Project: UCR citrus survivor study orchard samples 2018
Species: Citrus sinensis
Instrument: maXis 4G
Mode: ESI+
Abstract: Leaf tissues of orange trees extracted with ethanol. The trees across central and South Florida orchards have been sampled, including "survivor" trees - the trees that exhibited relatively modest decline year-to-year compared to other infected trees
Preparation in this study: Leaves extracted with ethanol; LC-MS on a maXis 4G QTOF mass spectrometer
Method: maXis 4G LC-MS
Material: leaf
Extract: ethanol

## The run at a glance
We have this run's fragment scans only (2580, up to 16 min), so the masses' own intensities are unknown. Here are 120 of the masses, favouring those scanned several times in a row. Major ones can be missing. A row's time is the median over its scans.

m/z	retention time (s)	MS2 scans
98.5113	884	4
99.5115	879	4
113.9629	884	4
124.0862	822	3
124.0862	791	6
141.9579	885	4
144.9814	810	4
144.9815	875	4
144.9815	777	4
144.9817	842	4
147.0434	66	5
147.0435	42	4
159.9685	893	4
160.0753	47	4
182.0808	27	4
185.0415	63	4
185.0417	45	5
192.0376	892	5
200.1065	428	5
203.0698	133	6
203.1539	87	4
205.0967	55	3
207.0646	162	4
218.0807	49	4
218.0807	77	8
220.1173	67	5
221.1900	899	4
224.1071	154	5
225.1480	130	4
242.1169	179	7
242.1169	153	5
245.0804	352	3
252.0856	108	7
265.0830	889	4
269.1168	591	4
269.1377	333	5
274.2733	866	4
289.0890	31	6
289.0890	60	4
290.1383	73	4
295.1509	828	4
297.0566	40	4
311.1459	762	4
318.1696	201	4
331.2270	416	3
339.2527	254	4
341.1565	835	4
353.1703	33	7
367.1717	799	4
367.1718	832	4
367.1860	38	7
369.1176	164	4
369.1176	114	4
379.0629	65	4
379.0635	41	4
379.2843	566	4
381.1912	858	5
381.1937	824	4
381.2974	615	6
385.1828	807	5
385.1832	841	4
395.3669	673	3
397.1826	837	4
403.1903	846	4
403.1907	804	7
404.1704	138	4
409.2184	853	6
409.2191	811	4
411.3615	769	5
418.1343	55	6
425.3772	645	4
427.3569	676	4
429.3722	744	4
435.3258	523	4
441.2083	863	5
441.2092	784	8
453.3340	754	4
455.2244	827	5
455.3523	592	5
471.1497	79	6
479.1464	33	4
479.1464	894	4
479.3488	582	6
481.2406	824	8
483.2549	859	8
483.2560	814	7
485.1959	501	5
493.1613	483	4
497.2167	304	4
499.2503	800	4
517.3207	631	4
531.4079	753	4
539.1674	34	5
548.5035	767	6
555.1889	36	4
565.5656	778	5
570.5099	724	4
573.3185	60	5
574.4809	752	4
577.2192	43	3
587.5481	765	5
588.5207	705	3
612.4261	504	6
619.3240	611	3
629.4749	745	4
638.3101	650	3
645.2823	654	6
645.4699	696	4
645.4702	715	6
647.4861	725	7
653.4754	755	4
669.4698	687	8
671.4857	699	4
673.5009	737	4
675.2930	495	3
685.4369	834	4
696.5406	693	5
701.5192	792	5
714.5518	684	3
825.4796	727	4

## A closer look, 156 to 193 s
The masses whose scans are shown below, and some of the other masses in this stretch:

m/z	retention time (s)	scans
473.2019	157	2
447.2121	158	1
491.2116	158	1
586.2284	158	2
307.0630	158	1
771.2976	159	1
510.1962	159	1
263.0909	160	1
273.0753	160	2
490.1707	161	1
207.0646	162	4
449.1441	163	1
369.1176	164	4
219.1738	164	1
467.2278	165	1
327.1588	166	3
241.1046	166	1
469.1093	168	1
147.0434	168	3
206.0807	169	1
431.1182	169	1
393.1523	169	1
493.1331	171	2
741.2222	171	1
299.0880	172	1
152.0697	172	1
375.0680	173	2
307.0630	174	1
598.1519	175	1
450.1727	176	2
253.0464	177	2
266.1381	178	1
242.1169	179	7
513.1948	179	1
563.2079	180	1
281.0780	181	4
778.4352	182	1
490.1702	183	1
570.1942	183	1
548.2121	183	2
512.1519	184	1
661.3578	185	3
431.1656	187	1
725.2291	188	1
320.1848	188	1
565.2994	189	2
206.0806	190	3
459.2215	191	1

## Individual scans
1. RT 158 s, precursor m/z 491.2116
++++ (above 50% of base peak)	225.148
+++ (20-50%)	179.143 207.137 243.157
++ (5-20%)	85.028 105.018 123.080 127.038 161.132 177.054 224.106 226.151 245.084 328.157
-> Ion C22H35O12+, likely [M+H]+ of C22H34O12; structure open.
Fragment ions:
85.028 C4H5O2+
105.018 C3H5O4+
123.080 C8H11O+
127.038 C6H7O3+
161.132 C12H17+
177.054 C10H9O3+
179.143 C12H19O+
207.137 C13H19O2+
225.148 C13H21O3+
243.157 C13H23O4+

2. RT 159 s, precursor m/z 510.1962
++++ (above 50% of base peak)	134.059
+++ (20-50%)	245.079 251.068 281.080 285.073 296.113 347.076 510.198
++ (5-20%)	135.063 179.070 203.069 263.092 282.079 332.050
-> Tentative composition C24H32NO11+.
Fragment ions:
134.059 C8H8NO+
179.070 C10H11O3+
203.069 C12H11O3+
245.079 C14H13O4+
251.068 C16H11O3+
263.092 C17H13NO2+•
282.079 C9H16NO9+
285.073 C16H13O5+
332.050 C16H12O8+•
510.198 C24H32NO11+ (precursor)

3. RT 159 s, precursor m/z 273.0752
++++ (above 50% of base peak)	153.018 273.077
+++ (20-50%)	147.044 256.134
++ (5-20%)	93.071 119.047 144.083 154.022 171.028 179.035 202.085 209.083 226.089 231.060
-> Not annotated.

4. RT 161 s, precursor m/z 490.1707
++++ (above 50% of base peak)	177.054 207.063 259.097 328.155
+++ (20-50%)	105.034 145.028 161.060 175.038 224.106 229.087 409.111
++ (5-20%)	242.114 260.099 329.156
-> Unassigned.

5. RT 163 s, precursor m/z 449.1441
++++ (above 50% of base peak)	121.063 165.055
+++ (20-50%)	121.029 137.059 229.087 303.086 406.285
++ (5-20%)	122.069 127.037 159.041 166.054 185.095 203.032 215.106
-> Tentative composition C22H25O10+.
Fragment ions:
121.029 C7H5O2+
121.063 C8H9O+
127.037 C6H7O3+
137.059 C8H9O2+
165.055 C9H9O3+
185.095 C13H13O+
215.106 C14H15O2+
303.086 C16H15O6+

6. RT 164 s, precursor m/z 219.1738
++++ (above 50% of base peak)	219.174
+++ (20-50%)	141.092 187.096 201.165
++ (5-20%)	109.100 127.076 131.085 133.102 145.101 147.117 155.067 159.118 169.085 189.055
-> The ion is C15H23O+.

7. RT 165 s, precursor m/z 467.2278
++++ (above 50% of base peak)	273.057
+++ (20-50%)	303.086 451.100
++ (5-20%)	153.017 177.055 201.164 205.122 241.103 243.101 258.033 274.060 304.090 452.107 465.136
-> Tentative composition C24H35O9+. This scan alone may not settle the call. Much of the strong signal is not assigned to this ion.

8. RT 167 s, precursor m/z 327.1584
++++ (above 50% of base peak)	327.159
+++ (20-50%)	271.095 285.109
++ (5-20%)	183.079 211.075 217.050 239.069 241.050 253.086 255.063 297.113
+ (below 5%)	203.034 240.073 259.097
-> The ion is C20H23O4+. This scan alone may not settle the call.

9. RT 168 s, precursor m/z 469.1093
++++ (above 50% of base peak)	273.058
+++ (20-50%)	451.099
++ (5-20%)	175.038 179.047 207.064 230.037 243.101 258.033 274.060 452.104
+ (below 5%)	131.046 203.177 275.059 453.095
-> Losses from the precursor: H2O to 451.099. Formula candidates: C20H25N2O7S2+ 0.31.

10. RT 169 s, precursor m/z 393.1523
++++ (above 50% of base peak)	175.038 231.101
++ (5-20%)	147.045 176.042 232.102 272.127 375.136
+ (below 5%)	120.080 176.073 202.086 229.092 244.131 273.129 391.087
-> Ion C20H25O8+, likely [M+H]+ of C20H24O8; structure open. This scan alone may not settle the call.
Possible structures for C20H24O8 [M+H]+ (probability):
CC(C)=CCc1c(OC2(O)C(CO)OCC(O)C2O)ccc2ccc(=O)oc12 (7%)
CC(C)=CCc1cc2ccc(=O)oc2cc1OC1OC(CO)C(O)C(O)C1O (5%)
C=C(C)CCc1cc2ccc(=O)oc2cc1OC1OC(CO)C(O)C(O)C1O (3%)
CC(C)=CCc1c(OC2OC(CO)C(O)C(O)C2O)ccc2ccc(=O)oc12 (3%)
CC(C)=CCc1ccc2oc(=O)c(OC3OC(CO)C(O)C(O)C3O)cc2c1 (3%)
something else (79%)
Fragment ions:
175.038 C10H7O3+
231.101 C14H15O3+

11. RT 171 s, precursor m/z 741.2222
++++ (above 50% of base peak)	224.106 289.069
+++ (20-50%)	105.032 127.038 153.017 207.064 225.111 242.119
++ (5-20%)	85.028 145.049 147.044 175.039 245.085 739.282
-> The ion is C33H41O19+.
Fragment ions:
85.028 C4H5O2+
105.032 C7H5O+
127.038 C6H7O3+
145.049 C6H9O4+
147.044 C9H7O2+
153.017 C7H5O4+
207.064 C11H11O4+
245.085 C7H17O9+
289.069 C15H13O6+

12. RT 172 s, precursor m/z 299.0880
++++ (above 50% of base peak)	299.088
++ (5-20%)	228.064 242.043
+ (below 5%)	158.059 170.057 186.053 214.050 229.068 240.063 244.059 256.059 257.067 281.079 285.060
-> Likely metal adduct ion.

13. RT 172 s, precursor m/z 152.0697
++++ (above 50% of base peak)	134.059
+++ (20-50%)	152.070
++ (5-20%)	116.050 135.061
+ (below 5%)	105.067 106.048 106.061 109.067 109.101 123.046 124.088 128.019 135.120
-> Ion C8H10NO2+, likely [M+H]+ of C8H9NO2; structure open. This scan alone may not settle the call.
Possible structures for C8H9NO2 [M+H]+ (probability):
2-Amino-3-methylbenzoic acid, Cc1cccc(C(=O)O)c1N (10%)
something else (90%)
Fragment ions:
134.059 C8H8NO+
152.070 C8H10NO2+ (precursor)

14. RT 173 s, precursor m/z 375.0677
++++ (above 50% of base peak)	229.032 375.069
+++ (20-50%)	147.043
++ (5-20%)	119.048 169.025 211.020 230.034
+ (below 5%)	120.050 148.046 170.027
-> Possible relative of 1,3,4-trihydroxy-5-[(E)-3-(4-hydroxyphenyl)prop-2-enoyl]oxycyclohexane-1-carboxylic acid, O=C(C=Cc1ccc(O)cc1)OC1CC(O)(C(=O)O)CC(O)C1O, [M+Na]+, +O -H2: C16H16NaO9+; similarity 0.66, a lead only.

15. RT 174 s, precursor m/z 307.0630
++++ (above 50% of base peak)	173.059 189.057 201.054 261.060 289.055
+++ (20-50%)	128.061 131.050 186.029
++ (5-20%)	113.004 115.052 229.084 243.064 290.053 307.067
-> Unknown.

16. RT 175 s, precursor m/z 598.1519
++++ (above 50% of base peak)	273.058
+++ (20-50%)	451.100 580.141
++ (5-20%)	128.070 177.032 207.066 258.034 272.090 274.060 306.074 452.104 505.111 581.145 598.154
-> Losses from the precursor: H2O to 580.141. Formula candidates: C27H29NNaO13+ 0.80. Top candidate: [M+Na]+ of C27H29NO13. If C27H29NNaO13+: fragments: 580.141 C27H27NNaO12+, 505.111 C27H21O10+, 451.100 C24H19O9+, 306.074 C18H12NO4+, 272.090 C15H14NO4+, 128.070 C6H10NO2+.

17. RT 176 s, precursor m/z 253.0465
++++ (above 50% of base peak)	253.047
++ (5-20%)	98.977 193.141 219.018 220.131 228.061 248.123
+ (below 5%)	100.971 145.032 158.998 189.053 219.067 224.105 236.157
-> The ion is C13H10NaO4+. This ion alone may not settle the call.

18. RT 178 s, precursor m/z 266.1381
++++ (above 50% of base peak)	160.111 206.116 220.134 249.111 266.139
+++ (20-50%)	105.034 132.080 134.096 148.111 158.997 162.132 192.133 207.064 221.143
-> Losses from the precursor: NH3 to 249.111, C3H9N to 207.064, C2H4O2 to 206.116, C5H8O4 to 134.096. By mass alone: 160.111 C11H14N+, 148.111 C10H14N+, 134.096 C9H12N+, 132.080 C9H10N+.

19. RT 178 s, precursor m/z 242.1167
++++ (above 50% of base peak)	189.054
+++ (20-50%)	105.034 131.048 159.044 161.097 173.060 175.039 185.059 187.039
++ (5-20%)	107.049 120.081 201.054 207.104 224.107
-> The ion is C15H16NO2+.

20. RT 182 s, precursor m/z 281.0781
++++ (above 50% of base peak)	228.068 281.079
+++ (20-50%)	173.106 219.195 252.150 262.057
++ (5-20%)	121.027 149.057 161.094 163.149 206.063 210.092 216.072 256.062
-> By mass alone: 173.106 C11H13N2+.

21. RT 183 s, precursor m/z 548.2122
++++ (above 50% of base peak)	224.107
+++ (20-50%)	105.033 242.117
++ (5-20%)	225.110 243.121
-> Tentative composition C27H34NO11+. This ion alone may not settle the call.
Fragment ions:
105.033 C7H5O+
224.107 C15H14NO+
242.117 C15H16NO2+

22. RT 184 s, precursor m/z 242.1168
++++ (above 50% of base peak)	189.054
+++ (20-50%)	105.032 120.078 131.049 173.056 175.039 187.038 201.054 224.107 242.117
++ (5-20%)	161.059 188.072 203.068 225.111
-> The ion is C15H16NO2+. This scan alone may not settle the call. Much of the strong signal is not assigned to this ion.

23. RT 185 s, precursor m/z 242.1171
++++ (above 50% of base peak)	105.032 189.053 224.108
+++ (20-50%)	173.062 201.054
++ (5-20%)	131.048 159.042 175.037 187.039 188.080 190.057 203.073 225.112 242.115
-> The ion is C15H16NO2+. This scan alone may not settle the call. Much of the strong signal is not assigned to this ion.

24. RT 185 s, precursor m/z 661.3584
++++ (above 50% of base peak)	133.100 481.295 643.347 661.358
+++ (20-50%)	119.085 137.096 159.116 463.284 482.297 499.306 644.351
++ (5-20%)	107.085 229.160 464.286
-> Tentative composition C36H53O11+.
Fragment ions:
107.085 C8H11+
119.085 C9H11+
133.100 C10H13+
137.096 C9H13O+
159.116 C12H15+
463.284 C30H39O4+
643.347 C36H51O10+
661.358 C36H53O11+ (precursor)

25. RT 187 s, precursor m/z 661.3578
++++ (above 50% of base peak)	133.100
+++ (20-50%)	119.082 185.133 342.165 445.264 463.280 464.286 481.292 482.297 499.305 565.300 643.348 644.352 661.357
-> Tentative composition C36H53O11+.
Fragment ions:
133.100 C10H13+
342.165 C17H26O7+•
463.280 C30H39O4+
481.292 C30H41O5+
499.305 C30H43O6+
565.300 C30H45O10+
644.352 C36H52O10+•
661.357 C36H53O11+ (precursor)

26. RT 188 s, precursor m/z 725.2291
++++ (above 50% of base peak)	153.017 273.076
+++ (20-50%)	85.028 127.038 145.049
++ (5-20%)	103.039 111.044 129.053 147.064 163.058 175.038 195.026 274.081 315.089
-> The ion is C33H41O18+. Likely class: Flavonoids.
Fragment ions:
85.028 C4H5O2+
103.039 C4H7O3+
111.044 C6H7O2+
127.038 C6H7O3+
129.053 C6H9O3+
145.049 C6H9O4+
147.064 C6H11O4+
153.017 C7H5O4+
175.038 C10H7O3+
315.089 C10H19O11+

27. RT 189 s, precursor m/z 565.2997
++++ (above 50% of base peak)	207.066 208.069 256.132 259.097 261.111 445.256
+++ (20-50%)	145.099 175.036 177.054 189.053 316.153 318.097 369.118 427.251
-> Not annotated.

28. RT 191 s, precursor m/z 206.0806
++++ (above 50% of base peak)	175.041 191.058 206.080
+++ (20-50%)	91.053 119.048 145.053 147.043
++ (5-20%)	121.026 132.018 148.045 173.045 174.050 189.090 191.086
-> Ion C11H12NO3+, likely [M+H]+ of C11H11NO3; structure open.

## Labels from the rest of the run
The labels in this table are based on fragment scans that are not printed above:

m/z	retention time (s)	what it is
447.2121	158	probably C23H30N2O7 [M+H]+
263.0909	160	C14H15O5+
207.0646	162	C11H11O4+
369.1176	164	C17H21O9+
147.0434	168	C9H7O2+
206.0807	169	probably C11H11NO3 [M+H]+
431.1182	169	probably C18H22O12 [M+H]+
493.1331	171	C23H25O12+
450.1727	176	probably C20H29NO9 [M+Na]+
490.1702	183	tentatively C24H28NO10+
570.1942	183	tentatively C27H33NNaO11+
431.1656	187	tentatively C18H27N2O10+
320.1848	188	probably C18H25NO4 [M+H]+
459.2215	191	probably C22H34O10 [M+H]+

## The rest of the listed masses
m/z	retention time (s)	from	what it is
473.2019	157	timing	probably [M+H-H2O]+ of the molecule that gives 491.2116 (C22H34O12)
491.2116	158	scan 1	probably C22H34O12 [M+H]+
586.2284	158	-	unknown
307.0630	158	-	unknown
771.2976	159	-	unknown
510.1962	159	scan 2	tentatively C24H32NO11+
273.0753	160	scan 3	unknown
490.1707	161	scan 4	unknown
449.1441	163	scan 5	tentatively C22H25O10+
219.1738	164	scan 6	probably C15H23O+
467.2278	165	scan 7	tentatively C24H35O9+ (the spectrum may be mixed)
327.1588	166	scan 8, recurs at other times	probably C20H23O4+ (perhaps background, or a peak's tail)
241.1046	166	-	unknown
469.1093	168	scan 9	unknown
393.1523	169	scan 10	probably C20H24O8 [M+H]+
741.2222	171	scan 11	C33H41O19+
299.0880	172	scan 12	probably a metal adduct ion
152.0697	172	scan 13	probably C8H9NO2 [M+H]+
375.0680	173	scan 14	unknown
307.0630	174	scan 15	unknown
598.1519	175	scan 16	unknown
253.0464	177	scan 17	probably C13H10NaO4+
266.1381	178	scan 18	unknown
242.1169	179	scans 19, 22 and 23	probably C15H16NO2+
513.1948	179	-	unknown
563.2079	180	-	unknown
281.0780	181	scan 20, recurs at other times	unknown (perhaps background, or a peak's tail)
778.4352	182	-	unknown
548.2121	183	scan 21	tentatively C27H34NO11+
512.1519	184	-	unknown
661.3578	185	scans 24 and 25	tentatively C36H53O11+
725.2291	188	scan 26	C33H41O18+
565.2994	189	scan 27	unknown
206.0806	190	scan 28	probably C11H11NO3 [M+H]+

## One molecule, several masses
- At 158 s, 2 masses probably come from one molecule, C22H34O12: 491.2116 [M+H]+ and 473.2019 [M+H-H2O]+.